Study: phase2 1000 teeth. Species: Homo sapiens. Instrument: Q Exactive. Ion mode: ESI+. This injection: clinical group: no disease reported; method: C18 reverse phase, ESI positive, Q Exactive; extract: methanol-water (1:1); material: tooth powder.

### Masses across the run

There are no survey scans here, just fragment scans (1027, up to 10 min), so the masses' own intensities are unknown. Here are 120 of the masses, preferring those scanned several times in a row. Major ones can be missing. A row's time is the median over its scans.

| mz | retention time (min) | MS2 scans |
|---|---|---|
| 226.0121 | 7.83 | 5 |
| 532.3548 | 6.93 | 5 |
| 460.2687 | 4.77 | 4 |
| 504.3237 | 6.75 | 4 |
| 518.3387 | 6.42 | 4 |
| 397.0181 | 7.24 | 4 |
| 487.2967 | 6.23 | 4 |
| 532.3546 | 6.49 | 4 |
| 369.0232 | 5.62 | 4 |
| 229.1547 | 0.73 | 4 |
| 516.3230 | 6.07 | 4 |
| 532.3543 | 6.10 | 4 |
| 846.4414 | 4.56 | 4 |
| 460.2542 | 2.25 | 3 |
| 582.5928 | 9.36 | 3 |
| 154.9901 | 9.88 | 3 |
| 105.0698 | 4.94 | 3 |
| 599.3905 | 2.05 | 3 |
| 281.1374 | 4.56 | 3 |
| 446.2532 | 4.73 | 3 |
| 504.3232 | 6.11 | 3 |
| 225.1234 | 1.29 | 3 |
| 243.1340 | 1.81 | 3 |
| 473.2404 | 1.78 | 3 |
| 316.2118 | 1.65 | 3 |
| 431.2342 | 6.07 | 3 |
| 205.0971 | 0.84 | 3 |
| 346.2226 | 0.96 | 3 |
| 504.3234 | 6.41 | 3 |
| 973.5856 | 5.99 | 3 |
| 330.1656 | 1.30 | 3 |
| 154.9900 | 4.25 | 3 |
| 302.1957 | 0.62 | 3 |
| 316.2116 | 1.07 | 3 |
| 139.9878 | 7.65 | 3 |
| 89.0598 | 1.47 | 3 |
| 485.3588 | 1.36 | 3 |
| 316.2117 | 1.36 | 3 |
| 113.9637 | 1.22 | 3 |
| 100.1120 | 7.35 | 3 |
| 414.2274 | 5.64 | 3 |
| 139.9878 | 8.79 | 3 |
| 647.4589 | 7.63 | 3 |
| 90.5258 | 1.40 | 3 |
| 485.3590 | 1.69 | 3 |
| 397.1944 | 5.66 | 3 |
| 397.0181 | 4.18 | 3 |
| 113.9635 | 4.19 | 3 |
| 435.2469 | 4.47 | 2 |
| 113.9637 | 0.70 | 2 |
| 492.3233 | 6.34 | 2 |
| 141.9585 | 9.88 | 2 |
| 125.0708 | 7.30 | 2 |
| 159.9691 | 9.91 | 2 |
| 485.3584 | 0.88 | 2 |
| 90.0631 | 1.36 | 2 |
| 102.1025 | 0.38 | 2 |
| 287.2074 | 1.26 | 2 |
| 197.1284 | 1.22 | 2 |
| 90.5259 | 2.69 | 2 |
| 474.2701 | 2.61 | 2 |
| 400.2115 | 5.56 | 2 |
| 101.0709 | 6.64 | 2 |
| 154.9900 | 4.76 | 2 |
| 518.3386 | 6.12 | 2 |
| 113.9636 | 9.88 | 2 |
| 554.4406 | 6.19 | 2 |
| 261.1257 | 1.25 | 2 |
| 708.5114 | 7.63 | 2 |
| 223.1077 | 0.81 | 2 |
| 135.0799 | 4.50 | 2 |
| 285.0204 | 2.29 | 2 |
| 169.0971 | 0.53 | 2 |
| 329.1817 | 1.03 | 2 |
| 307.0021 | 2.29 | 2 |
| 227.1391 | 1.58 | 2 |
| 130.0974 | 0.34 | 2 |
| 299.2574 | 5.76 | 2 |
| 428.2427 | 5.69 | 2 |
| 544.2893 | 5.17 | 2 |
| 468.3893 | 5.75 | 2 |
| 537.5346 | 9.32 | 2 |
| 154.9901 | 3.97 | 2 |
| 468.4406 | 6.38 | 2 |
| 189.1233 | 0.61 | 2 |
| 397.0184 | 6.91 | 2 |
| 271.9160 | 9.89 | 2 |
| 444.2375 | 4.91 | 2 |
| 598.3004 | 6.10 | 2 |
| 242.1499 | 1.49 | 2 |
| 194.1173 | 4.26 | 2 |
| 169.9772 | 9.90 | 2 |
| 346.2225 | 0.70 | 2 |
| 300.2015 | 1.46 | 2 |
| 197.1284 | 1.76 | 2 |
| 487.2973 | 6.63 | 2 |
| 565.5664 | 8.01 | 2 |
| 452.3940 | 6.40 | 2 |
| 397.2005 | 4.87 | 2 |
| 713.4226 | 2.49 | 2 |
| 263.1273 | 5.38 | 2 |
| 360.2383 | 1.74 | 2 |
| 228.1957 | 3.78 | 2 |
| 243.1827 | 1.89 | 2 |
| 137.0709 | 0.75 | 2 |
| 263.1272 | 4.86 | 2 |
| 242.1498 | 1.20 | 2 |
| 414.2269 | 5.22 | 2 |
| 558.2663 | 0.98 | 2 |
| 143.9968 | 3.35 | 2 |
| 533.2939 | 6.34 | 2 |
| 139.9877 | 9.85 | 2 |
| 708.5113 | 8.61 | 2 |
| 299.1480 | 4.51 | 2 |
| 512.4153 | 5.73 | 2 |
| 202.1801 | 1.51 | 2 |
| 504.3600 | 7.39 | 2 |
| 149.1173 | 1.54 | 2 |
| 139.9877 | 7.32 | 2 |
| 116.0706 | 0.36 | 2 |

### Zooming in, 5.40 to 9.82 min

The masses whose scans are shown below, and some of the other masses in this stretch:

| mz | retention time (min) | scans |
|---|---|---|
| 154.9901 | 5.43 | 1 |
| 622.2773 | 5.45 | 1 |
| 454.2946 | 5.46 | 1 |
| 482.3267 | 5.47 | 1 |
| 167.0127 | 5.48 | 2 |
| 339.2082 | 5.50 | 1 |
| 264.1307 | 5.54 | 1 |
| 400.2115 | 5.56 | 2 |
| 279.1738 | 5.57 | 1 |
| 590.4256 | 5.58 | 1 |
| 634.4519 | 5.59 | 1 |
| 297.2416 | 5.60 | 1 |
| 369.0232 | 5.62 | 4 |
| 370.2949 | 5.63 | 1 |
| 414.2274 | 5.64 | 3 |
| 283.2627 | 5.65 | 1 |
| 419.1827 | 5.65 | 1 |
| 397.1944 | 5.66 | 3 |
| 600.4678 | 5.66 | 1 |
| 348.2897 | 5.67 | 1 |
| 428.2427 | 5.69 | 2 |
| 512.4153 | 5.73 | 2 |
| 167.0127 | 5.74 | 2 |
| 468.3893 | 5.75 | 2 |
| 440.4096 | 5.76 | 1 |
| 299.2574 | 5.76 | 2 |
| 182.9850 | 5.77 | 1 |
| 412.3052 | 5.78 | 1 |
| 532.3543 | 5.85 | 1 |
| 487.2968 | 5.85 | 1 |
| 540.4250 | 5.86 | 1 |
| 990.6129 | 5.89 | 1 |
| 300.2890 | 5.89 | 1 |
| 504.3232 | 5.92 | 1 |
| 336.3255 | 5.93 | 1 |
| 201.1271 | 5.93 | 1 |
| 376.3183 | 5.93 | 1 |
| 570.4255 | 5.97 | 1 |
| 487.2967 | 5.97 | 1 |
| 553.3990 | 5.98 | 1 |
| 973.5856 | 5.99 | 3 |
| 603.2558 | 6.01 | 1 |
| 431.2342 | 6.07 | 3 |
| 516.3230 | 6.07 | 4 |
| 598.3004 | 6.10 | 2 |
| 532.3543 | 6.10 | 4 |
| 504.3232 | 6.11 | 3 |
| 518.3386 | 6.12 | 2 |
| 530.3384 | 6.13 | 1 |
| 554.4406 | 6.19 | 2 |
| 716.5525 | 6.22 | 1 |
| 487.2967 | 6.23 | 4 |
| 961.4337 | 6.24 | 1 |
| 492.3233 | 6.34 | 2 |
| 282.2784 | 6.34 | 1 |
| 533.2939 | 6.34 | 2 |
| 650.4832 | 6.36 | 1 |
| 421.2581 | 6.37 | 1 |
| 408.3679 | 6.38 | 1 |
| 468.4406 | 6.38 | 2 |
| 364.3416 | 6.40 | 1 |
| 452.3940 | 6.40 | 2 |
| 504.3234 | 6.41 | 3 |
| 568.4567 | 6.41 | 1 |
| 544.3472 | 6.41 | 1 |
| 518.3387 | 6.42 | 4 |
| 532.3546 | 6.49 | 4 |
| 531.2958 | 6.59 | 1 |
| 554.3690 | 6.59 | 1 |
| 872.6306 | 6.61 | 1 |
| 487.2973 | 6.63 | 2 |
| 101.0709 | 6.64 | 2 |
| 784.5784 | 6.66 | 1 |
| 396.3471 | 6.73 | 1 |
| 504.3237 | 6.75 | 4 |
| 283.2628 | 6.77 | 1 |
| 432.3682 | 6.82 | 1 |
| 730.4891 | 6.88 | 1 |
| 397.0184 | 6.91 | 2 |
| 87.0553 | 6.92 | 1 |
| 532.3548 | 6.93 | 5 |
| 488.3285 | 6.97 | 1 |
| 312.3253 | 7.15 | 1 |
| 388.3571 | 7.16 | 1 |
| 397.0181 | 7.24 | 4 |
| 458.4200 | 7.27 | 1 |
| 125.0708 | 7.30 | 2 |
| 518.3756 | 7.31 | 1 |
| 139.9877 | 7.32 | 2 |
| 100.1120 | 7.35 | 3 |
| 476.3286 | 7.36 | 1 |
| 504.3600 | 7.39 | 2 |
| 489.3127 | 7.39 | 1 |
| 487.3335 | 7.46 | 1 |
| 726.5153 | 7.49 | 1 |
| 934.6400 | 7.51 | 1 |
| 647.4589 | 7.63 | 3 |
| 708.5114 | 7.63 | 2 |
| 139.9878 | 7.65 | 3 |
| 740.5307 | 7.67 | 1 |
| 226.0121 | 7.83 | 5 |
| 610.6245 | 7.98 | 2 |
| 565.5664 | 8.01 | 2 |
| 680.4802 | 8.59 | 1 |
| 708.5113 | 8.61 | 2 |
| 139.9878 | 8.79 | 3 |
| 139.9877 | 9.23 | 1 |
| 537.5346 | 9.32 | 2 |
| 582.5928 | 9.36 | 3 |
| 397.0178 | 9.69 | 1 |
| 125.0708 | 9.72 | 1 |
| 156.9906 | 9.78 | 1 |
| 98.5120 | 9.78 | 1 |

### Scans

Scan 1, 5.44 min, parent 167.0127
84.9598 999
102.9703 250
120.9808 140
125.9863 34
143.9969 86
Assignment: Reads as inorganic or metal-containing ion. Confidence 0.80.

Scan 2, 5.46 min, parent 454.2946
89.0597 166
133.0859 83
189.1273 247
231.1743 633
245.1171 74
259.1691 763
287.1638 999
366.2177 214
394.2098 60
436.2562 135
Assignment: Ion C28H40NO4+, likely [M+NH4]+ of C28H36O4; structure open. Confidence 0.86.
Peak formulas, by exact mass: 366.2177 C24H30O3+• | 287.1638 C18H23O3+ | 259.1691 C17H23O2+ | 245.1171 C15H17O3+ | 231.1743 C16H23O+ | 189.1273 C13H17O+

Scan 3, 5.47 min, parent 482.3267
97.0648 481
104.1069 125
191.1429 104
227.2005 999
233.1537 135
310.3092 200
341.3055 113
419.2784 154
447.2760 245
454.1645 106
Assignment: Formula candidates: C30H44NO4+, score 0.74. Top candidate: [M+H]+ of C30H43NO4. If C30H44NO4+: peaks explained: 233.1537 C15H21O2+, 227.2005 C14H27O2+, 191.1429 C13H19O+, 104.1069 C5H14NO+, 97.0648 C6H9O+.

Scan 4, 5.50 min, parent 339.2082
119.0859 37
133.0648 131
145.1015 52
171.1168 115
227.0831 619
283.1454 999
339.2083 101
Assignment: Losses from the precursor: C4H8 to 283.1454. Fragments with one fitting formula: 171.1168 C13H15+, 145.1015 C11H13+. Formula candidates: C19H32O3P+, score 0.23; C20H32ClO2+, score 0.11.

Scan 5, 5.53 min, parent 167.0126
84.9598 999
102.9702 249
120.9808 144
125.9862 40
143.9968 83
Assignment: Reads as inorganic or metal-containing ion. Confidence 0.80.

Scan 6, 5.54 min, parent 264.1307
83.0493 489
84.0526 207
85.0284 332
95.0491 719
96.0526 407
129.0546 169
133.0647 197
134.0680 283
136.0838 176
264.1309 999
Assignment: Composition C15H19O4+; not identified further. What was isolated is the M+1 isotope of that ion. Confidence 0.97.

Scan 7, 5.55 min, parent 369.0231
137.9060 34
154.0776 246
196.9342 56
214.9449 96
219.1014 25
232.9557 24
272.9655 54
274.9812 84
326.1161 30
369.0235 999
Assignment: Reads as inorganic or metal-containing ion. Confidence 0.80.

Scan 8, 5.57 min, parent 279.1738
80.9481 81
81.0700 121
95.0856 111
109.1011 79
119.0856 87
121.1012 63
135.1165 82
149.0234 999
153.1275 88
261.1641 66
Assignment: Fragments with one fitting formula: 153.1275 C10H17O+, 135.1165 C10H15+, 121.1012 C9H13+, 119.0856 C9H11+, 109.1011 C8H13+, 95.0856 C7H11+, 81.0700 C6H9+. Formula candidates: C12H27N2O3S+, score 0.19.

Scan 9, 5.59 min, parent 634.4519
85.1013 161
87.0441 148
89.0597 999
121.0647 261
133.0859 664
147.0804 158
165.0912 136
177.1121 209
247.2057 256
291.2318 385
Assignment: [M+NH4]+, C33H60O10, CCCCCCCCCc1ccc(OCCOCCOCCOCCOCCOCCOCCOCCOCCO)cc1, Nonoxynol-9 [level 2].
Peak formulas, by exact mass: 291.2318 C19H31O2+ (piece *CCOCCOc1ccc(CCCCCCCCC)cc1) | 247.2057 C17H27O+ (piece *CCOc1ccc(CCCCCCCCC)cc1) | 177.1121 C8H17O4+ (piece *CCOCCOCCOCCO) | 165.0912 C10H13O2+ | 147.0804 C10H11O+ | 133.0859 C6H13O3+ (piece *CCOCCOCCO) | 121.0647 C8H9O+ | 89.0597 C4H9O2+ (piece *CCOCCO) | 87.0441 C4H7O2+ | 85.1013 C6H13+ (piece *CCCCCC)

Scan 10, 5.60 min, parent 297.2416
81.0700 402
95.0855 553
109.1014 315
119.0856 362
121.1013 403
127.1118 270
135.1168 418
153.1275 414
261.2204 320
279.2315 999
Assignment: Composition C18H33O3+; not identified further. Confidence 1.00.
Peak formulas, by exact mass: 279.2315 C18H31O2+ loss of H2O | 261.2204 C18H29O+ loss of 2 H2O | 153.1275 C10H17O+ | 135.1168 C10H15+ | 127.1118 C8H15O+ | 121.1013 C9H13+ | 119.0856 C9H11+ | 109.1014 C8H13+ | 95.0855 C7H11+ | 81.0700 C6H9+

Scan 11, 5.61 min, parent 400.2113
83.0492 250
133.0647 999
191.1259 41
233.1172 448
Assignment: Ion C23H30NO5+, likely [M+NH4]+ of C23H26O5; structure open. Confidence 0.95. Class: Benzene and substituted derivatives.
Peak formulas, by exact mass: 233.1172 C14H17O3+ | 133.0647 C9H9O+ | 83.0492 C5H7O+

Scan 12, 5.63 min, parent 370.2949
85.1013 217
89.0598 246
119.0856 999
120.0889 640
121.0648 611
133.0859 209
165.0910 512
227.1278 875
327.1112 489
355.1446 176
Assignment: Ion C21H40NO4+, likely [M+NH4]+ of C21H36O4; structure open. Confidence 0.95.
Peak formulas, by exact mass: 227.1278 C12H19O4+ | 165.0910 C10H13O2+ | 121.0648 C8H9O+ | 119.0856 C9H11+ | 85.1013 C6H13+
Chance of each structure for C21H36O4 [M+NH4]+: CCCCCCC(C)(C)c1ccc(OCCOCCOCCO)cc1 (13%) | 2-[2-[2-(4-nonylphenoxy)ethoxy]ethoxy]ethanol, CCCCCCCCCc1ccc(OCCOCCOCCO)cc1 (6%) | something else (81%)

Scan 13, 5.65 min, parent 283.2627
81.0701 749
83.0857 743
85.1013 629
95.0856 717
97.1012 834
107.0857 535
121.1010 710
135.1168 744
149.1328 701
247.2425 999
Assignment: Composition C18H35O2+; not identified further. Confidence 1.00.
Peak formulas, by exact mass: 247.2425 C18H31+ loss of 2 H2O | 149.1328 C11H17+ | 135.1168 C10H15+ | 121.1010 C9H13+ | 107.0857 C8H11+ | 97.1012 C7H13+ | 95.0856 C7H11+ | 85.1013 C6H13+ | 83.0857 C6H11+ | 81.0701 C6H9+

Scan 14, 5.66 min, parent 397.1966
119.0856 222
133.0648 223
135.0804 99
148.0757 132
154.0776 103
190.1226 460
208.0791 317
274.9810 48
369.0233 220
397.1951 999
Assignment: Fragments with one fitting formula: 135.0804 C9H11O+, 119.0856 C9H11+.

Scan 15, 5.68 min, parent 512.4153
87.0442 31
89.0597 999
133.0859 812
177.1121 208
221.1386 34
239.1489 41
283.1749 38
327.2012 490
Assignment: Ion C26H58NO8+, likely [M+NH4]+ of C26H54O8; structure open. Confidence 0.96. Class: Organooxygen compounds.
Peak formulas, by exact mass: 327.2012 C14H31O8+ | 239.1489 C10H23O6+ | 177.1121 C8H17O4+ | 133.0859 C6H13O3+ | 89.0597 C4H9O2+

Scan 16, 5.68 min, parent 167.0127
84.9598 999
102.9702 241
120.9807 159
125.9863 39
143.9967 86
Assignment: Reads as inorganic or metal-containing ion. Confidence 0.80.

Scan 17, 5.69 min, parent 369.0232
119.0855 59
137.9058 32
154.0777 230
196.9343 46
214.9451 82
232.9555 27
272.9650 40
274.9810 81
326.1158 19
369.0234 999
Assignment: Reads as inorganic or metal-containing ion. Confidence 0.80.

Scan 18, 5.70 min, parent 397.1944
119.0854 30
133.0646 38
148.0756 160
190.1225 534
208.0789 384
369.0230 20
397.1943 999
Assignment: Tentative composition C23H29N2O2S+. This scan alone may not settle the call. Confidence 0.75.
Peak formulas, by exact mass: 397.1943 precursor | 208.0789 C11H14NOS+ | 190.1225 C12H16NO+ | 148.0756 C9H10NO+ | 133.0646 C9H9O+ | 119.0854 C9H11+
Chance of each structure for C23H28N2O2S [M+H]+: Cc1cccc(C)c1NC(=O)CCCSCC(=O)Nc1ccc2c(c1)CCC2 (17%) | something else (83%)

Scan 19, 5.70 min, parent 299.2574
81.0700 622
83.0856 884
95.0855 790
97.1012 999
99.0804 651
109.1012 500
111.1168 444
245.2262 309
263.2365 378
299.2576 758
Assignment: Composition C18H35O3+; not identified further. Confidence 0.94.
Peak formulas, by exact mass: 299.2576 precursor | 263.2365 C18H31O+ loss of 2 H2O | 245.2262 C18H29+ loss of 3 H2O | 111.1168 C8H15+ | 109.1012 C8H13+ | 99.0804 C6H11O+ | 97.1012 C7H13+ | 95.0855 C7H11+ | 83.0856 C6H11+ | 81.0700 C6H9+

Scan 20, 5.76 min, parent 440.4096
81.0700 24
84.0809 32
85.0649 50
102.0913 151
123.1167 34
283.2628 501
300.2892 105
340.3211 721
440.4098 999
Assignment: Ion C27H54NO3+, likely [M+H]+ of C27H53NO3; structure open. Confidence 0.98. Class: Fatty Acyls.
Peak formulas, by exact mass: 440.4098 precursor | 340.3211 C21H42NO2+ | 300.2892 C18H38NO2+ | 283.2628 C18H35O2+ | 123.1167 C9H15+ | 102.0913 C5H12NO+ | 85.0649 C5H9O+ | 84.0809 C5H10N+
Chance of each structure for C27H53NO3 [M+H]+: CCCCCCCCCCCCCCCC(=O)OCCN1C(C)(C)CC(O)CC1(C)C (in silico) (20%) | something else (80%)

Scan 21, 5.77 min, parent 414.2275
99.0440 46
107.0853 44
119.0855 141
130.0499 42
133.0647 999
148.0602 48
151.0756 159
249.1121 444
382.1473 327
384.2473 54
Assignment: Ion C24H32NO5+, likely [M+NH4]+ of C24H28O5; structure open. Confidence 0.74.
Peak formulas, by exact mass: 249.1121 C14H17O4+ | 151.0756 C9H11O2+ | 133.0647 C9H9O+ | 119.0855 C9H11+ | 107.0853 C8H11+ | 99.0440 C5H7O2+

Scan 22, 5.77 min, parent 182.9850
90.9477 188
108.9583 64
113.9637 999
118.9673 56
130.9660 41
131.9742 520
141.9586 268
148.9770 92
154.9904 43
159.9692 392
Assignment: Reads as inorganic or metal-containing ion. Confidence 0.80.

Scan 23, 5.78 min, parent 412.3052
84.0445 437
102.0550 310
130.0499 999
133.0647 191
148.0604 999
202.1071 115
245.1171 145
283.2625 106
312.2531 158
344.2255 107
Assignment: Tentatively the lipid FA 18:1 amide of glutamic acid (C23H41NO5, [M+H]+). Confidence 0.52.
Peak formulas, by exact mass: 312.2531 C18H34NO3+ | 283.2625 C18H35O2+ | 202.1071 C9H16NO4+ | 148.0604 C5H10NO4+ | 133.0647 C9H9O+ | 130.0499 C5H8NO3+ | 102.0550 C4H8NO2+ | 84.0445 C4H6NO+

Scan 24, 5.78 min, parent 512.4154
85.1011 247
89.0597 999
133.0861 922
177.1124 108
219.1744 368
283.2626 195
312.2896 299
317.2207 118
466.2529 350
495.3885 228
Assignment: Tentative composition C26H58NO8+. Confidence 0.51.
Peak formulas, by exact mass: 495.3885 C26H55O8+ loss of NH3 | 219.1744 C15H23O+ | 177.1124 C8H17O4+ | 133.0861 C6H13O3+ | 89.0597 C4H9O2+ | 85.1011 C6H13+
Chance of each structure for C26H54O8 [M+NH4]+: Dodecylheptaglycol, CCCCCCCCCCCCOCCOCCOCCOCCOCCOCCOCCO (34%) | something else (66%)

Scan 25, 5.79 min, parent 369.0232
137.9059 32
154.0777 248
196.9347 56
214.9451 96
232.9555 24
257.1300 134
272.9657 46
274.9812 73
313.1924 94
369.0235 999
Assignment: Reads as inorganic or metal-containing ion. Confidence 0.80.

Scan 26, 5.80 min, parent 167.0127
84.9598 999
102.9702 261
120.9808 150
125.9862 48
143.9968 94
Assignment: Reads as inorganic or metal-containing ion. Confidence 0.80.

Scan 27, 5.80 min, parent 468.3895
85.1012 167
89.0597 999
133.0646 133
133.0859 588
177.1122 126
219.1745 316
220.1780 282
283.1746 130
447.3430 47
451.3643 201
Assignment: Ion C24H54NO7+, likely [M+NH4]+ of C24H50O7; structure open. Confidence 0.78. Class: Organooxygen compounds.
Peak formulas, by exact mass: 451.3643 C24H51O7+ loss of NH3 | 283.1746 C12H27O7+ | 219.1745 C15H23O+ | 133.0646 C9H9O+ | 85.1012 C6H13+
Chance of each structure for C24H50O7 [M+NH4]+: Hexaethylene glycol monododecyl ether, CCCCCCCCCCCCOCCOCCOCCOCCOCCOCCO (38%) | CCCCCCCCCCC(C)OCCOCCOCCOCCOCCOCCO (in silico) (5%) | something else (57%)

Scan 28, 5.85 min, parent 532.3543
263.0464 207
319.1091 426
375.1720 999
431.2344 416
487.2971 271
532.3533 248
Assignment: Losses from the precursor: C2H7N to 487.2971. Formula candidates: C31H51NO4P+, score 0.37.

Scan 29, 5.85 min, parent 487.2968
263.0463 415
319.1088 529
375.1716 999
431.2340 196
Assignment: Tentatively CC(C)(C)c1cc2c(c(C(C)(C)C)c1)OP(=O)(O)Oc1c(cc(C(C)(C)C)cc1C(C)(C)C)C2 (C29H43O4P, [M+H]+). Confidence 0.54. Class: Organic phosphoric acids and derivatives.
Peak formulas, by exact mass: 431.2340 C25H36O4P+ loss of C4H8 | 375.1716 C21H28O4P+ | 319.1088 C17H20O4P+ | 263.0463 C13H12O4P+
Chance of each structure for C29H43O4P [M+H]+: CC(C)(C)c1cc2c(c(C(C)(C)C)c1)OP(=O)(O)Oc1c(cc(C(C)(C)C)cc1C(C)(C)C)C2 (54%) | CC(C)(C)c1ccc2c(C(C)(C)C)c1Cc1c(C(C)(C)C)ccc(c1C(C)(C)C)OP(=O)(O)O2 (4%) | COP1(=O)Oc2c(cc(C(C)(C)C)cc2C(C)(C)C)-c2cc(C(C)(C)C)cc(C(C)(C)C)c2O1 (4%) | CC(C)(C)c1cc2c(c(C(C)(C)C)c1)Cc1c(cc(C(C)(C)C)cc1C(C)(C)C)OP(=O)(O)O2 (4%) | something else (34%)

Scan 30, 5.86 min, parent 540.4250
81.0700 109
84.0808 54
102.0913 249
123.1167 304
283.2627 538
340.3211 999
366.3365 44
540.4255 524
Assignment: Composition C31H58NO6+; not identified further. Confidence 0.99. Class: Fatty Acyls.
Peak formulas, by exact mass: 540.4255 precursor | 366.3365 C23H44NO2+ | 340.3211 C21H42NO2+ | 283.2627 C18H35O2+ | 123.1167 C9H15+ | 102.0913 C5H12NO+ | 84.0808 C5H10N+ | 81.0700 C6H9+

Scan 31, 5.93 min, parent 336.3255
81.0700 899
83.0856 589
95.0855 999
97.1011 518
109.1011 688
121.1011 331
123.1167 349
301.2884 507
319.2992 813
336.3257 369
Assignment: Ion C22H42NO+, likely [M+H]+ of C22H41NO; structure open. Confidence 0.95.
Peak formulas, by exact mass: 336.3257 precursor | 319.2992 C22H39O+ loss of NH3 | 301.2884 C22H37+ loss of H2O + NH3 | 123.1167 C9H15+ | 121.1011 C9H13+ | 109.1011 C8H13+ | 97.1011 C7H13+ | 95.0855 C7H11+ | 83.0856 C6H11+ | 81.0700 C6H9+

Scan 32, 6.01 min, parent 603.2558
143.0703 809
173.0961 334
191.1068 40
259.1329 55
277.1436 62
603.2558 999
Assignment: Likely C=C(C)C(=O)OCC(O)COc1ccc(C(C)(C)c2ccc(OCC(COC(=O)C(=C)C)OC(=O)C(=C)C)cc2)cc1 (C33H40O9, [M+Na]+). Confidence 0.72.
Peak formulas, by exact mass: 603.2558 precursor | 277.1436 C16H21O4+ (piece *C(C)(C)c1ccc(OCC(O)COC(=O)C(=C)C)cc1) | 259.1329 C16H19O3+ | 191.1068 C12H15O2+ | 173.0961 C12H13O+ | 143.0703 C7H11O3+ (piece *CC(O)COC(=O)C(=C)C)
Chance of each structure for C33H40O9 [M+Na]+: C=C(C)C(=O)OCC(O)COc1ccc(C(C)(C)c2ccc(OCC(COC(=O)C(=C)C)OC(=O)C(=C)C)cc2)cc1 (72%) | something else (28%)

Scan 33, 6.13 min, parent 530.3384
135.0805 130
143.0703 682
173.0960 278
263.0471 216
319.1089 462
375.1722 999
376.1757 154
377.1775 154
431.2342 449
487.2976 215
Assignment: Fragments with one fitting formula: 143.0703 C7H11O3+, 135.0805 C9H11O+.

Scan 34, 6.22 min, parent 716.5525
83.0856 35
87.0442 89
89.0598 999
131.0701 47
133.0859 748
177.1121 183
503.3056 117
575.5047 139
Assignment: Ion C36H78NO12+, likely [M+NH4]+ of C36H74O12; structure open. Confidence 0.76. Class: Organooxygen compounds.
Peak formulas, by exact mass: 503.3056 C22H47O12+ | 177.1121 C8H17O4+ | 133.0859 C6H13O3+ | 131.0701 C6H11O3+ | 89.0598 C4H9O2+ | 87.0442 C4H7O2+
Chance of each structure for C36H74O12 [M+NH4]+: CCCCCCCCCCCCCCOCCOCCOCCOCCOCCOCCOCCOCCOCCOCCOCCO (46%) | something else (54%)

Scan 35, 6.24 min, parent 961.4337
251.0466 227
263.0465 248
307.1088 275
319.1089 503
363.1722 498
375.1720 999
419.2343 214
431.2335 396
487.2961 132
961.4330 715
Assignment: Ion C54H66NaO14+, likely [M+Na]+ of C54H66O14; structure open. Confidence 0.74. Class: Benzene and substituted derivatives. This ion alone may not settle the call.
Peak formulas, by exact mass: 961.4330 precursor | 487.2961 C34H40NaO+ | 431.2335 C30H32NaO+ | 419.2343 C29H32NaO+ | 375.1720 C26H24NaO+ | 363.1722 C25H24NaO+ | 319.1089 C22H16NaO+ | 307.1088 C21H16NaO+

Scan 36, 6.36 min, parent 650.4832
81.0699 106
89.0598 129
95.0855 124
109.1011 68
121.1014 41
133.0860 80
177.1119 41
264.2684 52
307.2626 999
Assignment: Ion C34H68NO10+, likely [M+NH4]+ of C34H64O10; structure open. Confidence 0.94. Class: Fatty Acyls.
Peak formulas, by exact mass: 307.2626 C20H35O2+ | 264.2684 C18H34N+ | 121.1014 C9H13+ | 109.1011 C8H13+ | 95.0855 C7H11+ | 81.0699 C6H9+
Chance of each structure for C34H64O10 [M+NH4]+: CCCCCC=CCC=CCCCCCCCC(=O)OCCOCCOCCOCCOCCOCCOCCOCCO (in silico) (19%) | something else (81%)

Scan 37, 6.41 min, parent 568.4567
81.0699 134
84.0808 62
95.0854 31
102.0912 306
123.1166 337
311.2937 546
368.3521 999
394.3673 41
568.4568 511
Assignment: Composition C33H62NO6+; not identified further. Confidence 0.99.
Peak formulas, by exact mass: 568.4568 precursor | 394.3673 C25H48NO2+ | 368.3521 C23H46NO2+ | 311.2937 C20H39O2+ | 123.1166 C9H15+ | 102.0912 C5H12NO+ | 84.0808 C5H10N+ | 81.0699 C6H9+

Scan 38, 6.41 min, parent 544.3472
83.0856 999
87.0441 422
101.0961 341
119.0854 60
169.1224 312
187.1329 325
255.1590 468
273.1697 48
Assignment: Ion C28H50NO9+, likely [M+NH4]+ of C28H46O9; structure open. Confidence 0.78. Class: Carboxylic acids and derivatives.
Peak formulas, by exact mass: 273.1697 C14H25O5+ | 255.1590 C14H23O4+ | 187.1329 C10H19O3+ | 169.1224 C10H17O2+ | 119.0854 C9H11+ | 101.0961 C6H13O+ | 87.0441 C4H7O2+ | 83.0856 C6H11+

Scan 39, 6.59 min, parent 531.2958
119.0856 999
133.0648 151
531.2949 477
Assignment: Formula candidates: C30H43O8+, score 0.78; C31H39N4O4+, score 0.12. If C30H43O8+: assigned product ions: 133.0648 C9H9O+, 119.0856 C9H11+.

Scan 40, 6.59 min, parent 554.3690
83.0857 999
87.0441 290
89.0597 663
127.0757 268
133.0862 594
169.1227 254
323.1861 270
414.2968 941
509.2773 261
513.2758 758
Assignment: Tentative composition C30H52NO8+. This scan alone may not settle the call. Confidence 0.79.
Peak formulas, by exact mass: 323.1861 C18H27O5+ | 169.1227 C10H17O2+ | 127.0757 C7H11O2+ | 87.0441 C4H7O2+ | 83.0857 C6H11+

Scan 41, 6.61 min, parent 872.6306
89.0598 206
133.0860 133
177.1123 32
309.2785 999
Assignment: Ion C44H90NO15+, likely [M+NH4]+ of C44H86O15; structure open. Confidence 0.93.
Peak formulas, by exact mass: 309.2785 C20H37O2+ | 133.0860 C6H13O3+ | 89.0598 C4H9O2+
Chance of each structure for C44H86O15 [M+NH4]+: CCCCCCCCC=CCCCCCCCC(=O)OCCOCCOCCOCCOCCOCCOCCOCCOCCOCCOCCOCCOCCO (in silico) (20%) | something else (80%)

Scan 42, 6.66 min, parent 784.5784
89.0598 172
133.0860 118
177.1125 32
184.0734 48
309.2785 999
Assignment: Ion C40H82NO13+, likely [M+NH4]+ of C40H78O13; structure open. Confidence 0.98.
Peak formulas, by exact mass: 309.2785 C20H37O2+ | 133.0860 C6H13O3+ | 89.0598 C4H9O2+
Chance of each structure for C40H78O13 [M+NH4]+: CCCCCCCCC=CCCCCCCCC(=O)OCCOCCOCCOCCOCCOCCOCCOCCOCCOCCOCCO (in silico) (20%) | something else (80%)

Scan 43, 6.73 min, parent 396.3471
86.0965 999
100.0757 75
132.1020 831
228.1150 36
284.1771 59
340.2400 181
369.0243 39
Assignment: Ion C24H46NO3+, likely [M+H]+ of C24H45NO3; structure open. Confidence 0.95. Class: Carboxylic acids and derivatives.
Peak formulas, by exact mass: 132.1020 C6H14NO2+ | 100.0757 C5H10NO+ | 86.0965 C5H12N+

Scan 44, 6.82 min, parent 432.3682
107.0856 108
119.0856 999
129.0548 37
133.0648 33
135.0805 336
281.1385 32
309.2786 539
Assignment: Ion C24H50NO5+, likely [M+NH4]+ of C24H46O5; structure open. Confidence 0.88. Class: Fatty Acyls.
Peak formulas, by exact mass: 135.0805 C9H11O+ | 119.0856 C9H11+ | 107.0856 C8H11+
Chance of each structure for C24H46O5 [M+NH4]+: 2-[2-(2-hydroxyethoxy)ethoxy]ethyl (Z)-octadec-9-enoate, CCCCCCCCC=CCCCCCCCC(=O)OCCOCCOCCO (50%) | something else (50%)

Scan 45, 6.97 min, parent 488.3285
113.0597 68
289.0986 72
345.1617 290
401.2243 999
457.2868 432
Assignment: Losses from the precursor: CH5N to 457.2868. Fragments with one fitting formula: 113.0597 C6H9O2+. Formula candidates: C29H47NO3P+, score 0.23.

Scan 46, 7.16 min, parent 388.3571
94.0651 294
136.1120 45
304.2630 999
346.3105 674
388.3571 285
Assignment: [M+H]+ of C26H45NO; a weak lead is N-[2,6-di(propan-2-yl)phenyl]tetradecanamide, CCCCCCCCCCCCCC(=O)Nc1c(C(C)C)cccc1C(C)C or something close to it. Confidence 0.51. Class: Benzene and substituted derivatives.
Peak formulas, by exact mass: 388.3571 precursor | 346.3105 C23H40NO+ loss of C3H6 | 304.2630 C20H34NO+ loss of C6H12 | 136.1120 C9H14N+ | 94.0651 C6H8N+

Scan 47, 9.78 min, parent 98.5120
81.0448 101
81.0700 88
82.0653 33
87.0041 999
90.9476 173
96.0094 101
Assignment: Unknown.

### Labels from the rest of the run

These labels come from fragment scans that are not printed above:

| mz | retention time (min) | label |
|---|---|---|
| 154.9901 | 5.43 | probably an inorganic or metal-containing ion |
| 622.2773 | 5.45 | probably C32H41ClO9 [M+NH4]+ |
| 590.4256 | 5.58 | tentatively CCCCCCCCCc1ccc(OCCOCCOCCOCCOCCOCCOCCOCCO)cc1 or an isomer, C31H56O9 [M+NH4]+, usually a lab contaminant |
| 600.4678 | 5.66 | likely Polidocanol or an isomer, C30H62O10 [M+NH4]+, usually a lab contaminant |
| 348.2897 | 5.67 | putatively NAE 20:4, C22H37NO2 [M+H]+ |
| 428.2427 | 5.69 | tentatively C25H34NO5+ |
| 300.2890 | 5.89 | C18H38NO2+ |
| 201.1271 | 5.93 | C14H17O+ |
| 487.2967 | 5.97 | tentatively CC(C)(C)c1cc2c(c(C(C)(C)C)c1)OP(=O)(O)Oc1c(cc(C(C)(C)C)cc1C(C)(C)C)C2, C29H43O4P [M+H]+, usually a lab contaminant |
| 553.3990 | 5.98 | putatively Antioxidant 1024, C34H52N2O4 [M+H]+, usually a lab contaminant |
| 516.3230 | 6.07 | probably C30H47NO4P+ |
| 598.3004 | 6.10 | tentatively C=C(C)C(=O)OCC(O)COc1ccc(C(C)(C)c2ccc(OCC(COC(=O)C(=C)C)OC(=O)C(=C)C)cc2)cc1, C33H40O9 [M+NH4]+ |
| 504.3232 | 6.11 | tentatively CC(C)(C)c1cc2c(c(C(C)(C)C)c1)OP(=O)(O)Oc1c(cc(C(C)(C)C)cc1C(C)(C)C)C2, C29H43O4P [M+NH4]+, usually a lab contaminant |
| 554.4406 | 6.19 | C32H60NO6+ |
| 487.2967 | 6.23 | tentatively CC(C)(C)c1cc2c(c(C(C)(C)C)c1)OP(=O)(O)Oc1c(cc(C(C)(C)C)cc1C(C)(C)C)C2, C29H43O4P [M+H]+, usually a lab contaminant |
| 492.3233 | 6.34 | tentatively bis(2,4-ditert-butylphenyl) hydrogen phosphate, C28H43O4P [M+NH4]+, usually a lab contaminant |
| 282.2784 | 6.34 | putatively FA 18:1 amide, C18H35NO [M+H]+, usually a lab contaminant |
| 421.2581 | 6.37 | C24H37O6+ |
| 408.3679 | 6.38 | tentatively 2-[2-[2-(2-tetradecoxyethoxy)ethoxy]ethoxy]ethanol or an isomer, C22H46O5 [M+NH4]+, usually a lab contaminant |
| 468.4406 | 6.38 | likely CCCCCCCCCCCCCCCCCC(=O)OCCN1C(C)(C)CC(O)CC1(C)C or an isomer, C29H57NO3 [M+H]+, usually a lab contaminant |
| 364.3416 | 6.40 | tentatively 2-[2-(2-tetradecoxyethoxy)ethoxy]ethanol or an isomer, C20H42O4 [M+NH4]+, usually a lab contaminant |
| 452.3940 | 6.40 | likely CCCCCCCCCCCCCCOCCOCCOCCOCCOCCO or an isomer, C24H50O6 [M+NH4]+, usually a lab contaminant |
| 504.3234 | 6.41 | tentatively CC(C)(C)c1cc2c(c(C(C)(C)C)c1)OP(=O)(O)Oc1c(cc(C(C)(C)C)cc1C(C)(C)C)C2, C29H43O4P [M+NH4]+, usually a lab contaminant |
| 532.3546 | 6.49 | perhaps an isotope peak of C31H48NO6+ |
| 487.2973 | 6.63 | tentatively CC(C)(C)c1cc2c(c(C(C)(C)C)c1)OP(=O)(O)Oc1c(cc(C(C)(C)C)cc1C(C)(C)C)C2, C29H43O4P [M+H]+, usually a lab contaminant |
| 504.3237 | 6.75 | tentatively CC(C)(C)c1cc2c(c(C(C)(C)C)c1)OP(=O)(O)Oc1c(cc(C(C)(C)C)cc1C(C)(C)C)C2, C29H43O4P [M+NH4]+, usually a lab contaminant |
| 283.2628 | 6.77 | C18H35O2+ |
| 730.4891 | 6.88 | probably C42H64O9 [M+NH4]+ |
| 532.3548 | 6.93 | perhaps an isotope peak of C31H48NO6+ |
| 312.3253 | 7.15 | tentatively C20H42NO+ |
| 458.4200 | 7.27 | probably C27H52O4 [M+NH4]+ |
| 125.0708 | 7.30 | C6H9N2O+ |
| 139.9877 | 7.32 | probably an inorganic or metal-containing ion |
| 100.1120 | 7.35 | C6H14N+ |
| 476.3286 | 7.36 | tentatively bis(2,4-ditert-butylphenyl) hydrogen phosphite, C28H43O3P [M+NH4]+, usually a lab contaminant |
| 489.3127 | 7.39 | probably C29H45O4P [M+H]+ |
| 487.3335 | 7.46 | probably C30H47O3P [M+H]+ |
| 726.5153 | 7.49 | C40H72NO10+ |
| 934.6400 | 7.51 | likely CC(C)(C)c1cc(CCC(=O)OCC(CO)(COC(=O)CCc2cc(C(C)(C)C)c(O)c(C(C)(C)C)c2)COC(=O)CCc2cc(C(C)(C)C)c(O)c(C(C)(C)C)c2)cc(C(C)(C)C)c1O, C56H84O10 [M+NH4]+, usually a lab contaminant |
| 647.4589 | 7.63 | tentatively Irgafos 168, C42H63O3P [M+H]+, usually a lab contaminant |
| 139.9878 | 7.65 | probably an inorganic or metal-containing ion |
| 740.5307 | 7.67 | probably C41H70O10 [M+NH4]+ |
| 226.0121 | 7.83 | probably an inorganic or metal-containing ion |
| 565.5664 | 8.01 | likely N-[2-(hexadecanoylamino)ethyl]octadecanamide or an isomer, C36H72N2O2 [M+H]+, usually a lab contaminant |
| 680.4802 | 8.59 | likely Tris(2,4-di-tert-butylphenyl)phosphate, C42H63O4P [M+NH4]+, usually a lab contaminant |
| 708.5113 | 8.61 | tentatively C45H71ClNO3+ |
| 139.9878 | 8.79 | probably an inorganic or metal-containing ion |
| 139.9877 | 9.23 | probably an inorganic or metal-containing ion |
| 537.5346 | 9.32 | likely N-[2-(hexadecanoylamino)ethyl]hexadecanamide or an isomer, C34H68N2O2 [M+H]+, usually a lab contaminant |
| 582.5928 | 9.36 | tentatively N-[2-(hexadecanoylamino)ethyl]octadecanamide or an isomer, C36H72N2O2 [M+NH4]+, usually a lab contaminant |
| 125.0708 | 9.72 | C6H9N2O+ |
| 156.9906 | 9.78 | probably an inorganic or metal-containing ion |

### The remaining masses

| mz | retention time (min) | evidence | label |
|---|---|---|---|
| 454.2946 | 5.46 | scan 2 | probably C28H36O4 [M+NH4]+ |
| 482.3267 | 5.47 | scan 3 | not assigned |
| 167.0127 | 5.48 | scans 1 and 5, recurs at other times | probably an inorganic or metal-containing ion (perhaps background, or a peak's tail) |
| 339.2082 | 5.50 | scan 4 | not assigned |
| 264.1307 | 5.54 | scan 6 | perhaps an isotope peak of C15H19O4+ |
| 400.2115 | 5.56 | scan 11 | probably C23H26O5 [M+NH4]+ |
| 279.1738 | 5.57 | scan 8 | not assigned |
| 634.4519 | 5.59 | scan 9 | putatively Nonoxynol-9, C33H60O10 [M+NH4]+, usually a lab contaminant |
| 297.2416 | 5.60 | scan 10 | C18H33O3+ |
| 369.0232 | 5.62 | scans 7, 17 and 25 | probably an inorganic or metal-containing ion |
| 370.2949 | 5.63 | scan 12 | probably C21H36O4 [M+NH4]+, in a PEG-type series, so probably a contaminant |
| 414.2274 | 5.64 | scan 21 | probably C24H28O5 [M+NH4]+ |
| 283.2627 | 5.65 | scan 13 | C18H35O2+ |
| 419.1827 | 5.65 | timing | probably [M+Na]+ of the molecule that gives 414.2274 (C24H28O5) |
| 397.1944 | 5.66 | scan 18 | tentatively C23H29N2O2S+ |
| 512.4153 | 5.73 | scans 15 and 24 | probably C26H54O8 [M+NH4]+, in a PEG-type series, so probably a contaminant |
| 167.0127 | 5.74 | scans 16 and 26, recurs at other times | probably an inorganic or metal-containing ion (perhaps background, or a peak's tail) |
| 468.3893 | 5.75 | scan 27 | probably C24H50O7 [M+NH4]+, in a PEG-type series, so probably a contaminant |
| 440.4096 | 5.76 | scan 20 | probably C27H53NO3 [M+H]+ |
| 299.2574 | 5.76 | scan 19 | C18H35O3+ |
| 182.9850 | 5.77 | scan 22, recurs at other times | probably an inorganic or metal-containing ion (perhaps background, or a peak's tail) |
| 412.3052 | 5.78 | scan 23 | tentatively FA 18:1 amide of glutamic acid, C23H41NO5 [M+H]+ |
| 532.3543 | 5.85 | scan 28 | not assigned |
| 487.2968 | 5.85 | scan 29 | tentatively CC(C)(C)c1cc2c(c(C(C)(C)C)c1)OP(=O)(O)Oc1c(cc(C(C)(C)C)cc1C(C)(C)C)C2, C29H43O4P [M+H]+, usually a lab contaminant |
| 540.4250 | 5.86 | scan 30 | C31H58NO6+ |
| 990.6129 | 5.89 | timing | probably [2M+NH4]+ of the molecule that gives 487.2968 (C29H43O4P), usually a lab contaminant |
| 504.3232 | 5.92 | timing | probably [M+NH4]+ of the molecule that gives 487.2968 (C29H43O4P), usually a lab contaminant |
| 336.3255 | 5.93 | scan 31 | probably C22H41NO [M+H]+ |
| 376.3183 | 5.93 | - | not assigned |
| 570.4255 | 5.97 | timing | probably [M+NH4]+ of the molecule that gives 553.3990 (putatively Antioxidant 1024), usually a lab contaminant |
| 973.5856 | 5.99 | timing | probably [2M+H]+ of the molecule that gives 487.2967 (C29H43O4P), usually a lab contaminant |
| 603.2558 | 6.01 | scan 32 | likely C=C(C)C(=O)OCC(O)COc1ccc(C(C)(C)c2ccc(OCC(COC(=O)C(=C)C)OC(=O)C(=C)C)cc2)cc1, C33H40O9 [M+Na]+ |
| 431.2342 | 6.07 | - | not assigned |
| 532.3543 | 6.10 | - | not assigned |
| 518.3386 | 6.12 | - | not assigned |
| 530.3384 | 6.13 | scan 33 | not assigned |
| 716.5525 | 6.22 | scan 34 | probably C36H74O12 [M+NH4]+ |
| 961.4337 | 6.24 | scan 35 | probably C54H66O14 [M+Na]+ |
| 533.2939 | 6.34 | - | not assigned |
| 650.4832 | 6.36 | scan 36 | probably C34H64O10 [M+NH4]+ |
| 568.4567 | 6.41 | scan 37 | C33H62NO6+ |
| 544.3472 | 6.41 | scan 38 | probably C28H46O9 [M+NH4]+ |
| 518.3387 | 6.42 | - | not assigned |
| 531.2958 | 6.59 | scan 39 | not assigned |
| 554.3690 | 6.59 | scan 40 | tentatively C30H52NO8+ |
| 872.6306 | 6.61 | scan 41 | probably C44H86O15 [M+NH4]+ |
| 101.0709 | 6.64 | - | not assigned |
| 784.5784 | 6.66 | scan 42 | probably C40H78O13 [M+NH4]+ |
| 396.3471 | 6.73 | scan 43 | probably C24H45NO3 [M+H]+ |
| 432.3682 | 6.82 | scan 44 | probably C24H46O5 [M+NH4]+ |
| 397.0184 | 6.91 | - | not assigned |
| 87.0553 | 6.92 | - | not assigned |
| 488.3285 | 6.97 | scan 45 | not assigned |
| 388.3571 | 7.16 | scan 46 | tentatively N-[2,6-di(propan-2-yl)phenyl]tetradecanamide or an isomer, C26H45NO [M+H]+ |
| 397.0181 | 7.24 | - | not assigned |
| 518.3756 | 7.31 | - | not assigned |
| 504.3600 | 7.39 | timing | probably [M+NH4]+ of the molecule that gives 487.3335 (C30H47O3P) |
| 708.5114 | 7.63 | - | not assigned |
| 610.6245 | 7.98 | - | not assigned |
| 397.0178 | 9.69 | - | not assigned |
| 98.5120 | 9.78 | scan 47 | not assigned |

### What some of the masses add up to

- At 5.64 min, 2 masses probably come from one molecule, C24H28O5: 414.2274 [M+NH4]+ and 419.1827 [M+Na]+.
- At 5.85 min, 3 masses probably come from one molecule, tentatively CC(C)(C)c1cc2c(c(C(C)(C)C)c1)OP(=O)(O)Oc1c(cc(C(C)(C)C)cc1C(C)(C)C)C2 (C29H43O4P), usually a lab contaminant: 487.2968 [M+H]+, 504.3232 [M+NH4]+ and 990.6129 [2M+NH4]+.
- At 5.97 min, 2 masses probably come from one molecule, tentatively CC(C)(C)c1cc2c(c(C(C)(C)C)c1)OP(=O)(O)Oc1c(cc(C(C)(C)C)cc1C(C)(C)C)C2 (C29H43O4P), usually a lab contaminant: 487.2967 [M+H]+ and 973.5856 [2M+H]+.
- At 5.98 min, 2 masses probably come from one molecule, putatively Antioxidant 1024 (C34H52N2O4), usually a lab contaminant: 553.3990 [M+H]+ and 570.4255 [M+NH4]+.
- At 7.46 min, 2 masses probably come from one molecule, C30H47O3P: 487.3335 [M+H]+ and 504.3600 [M+NH4]+.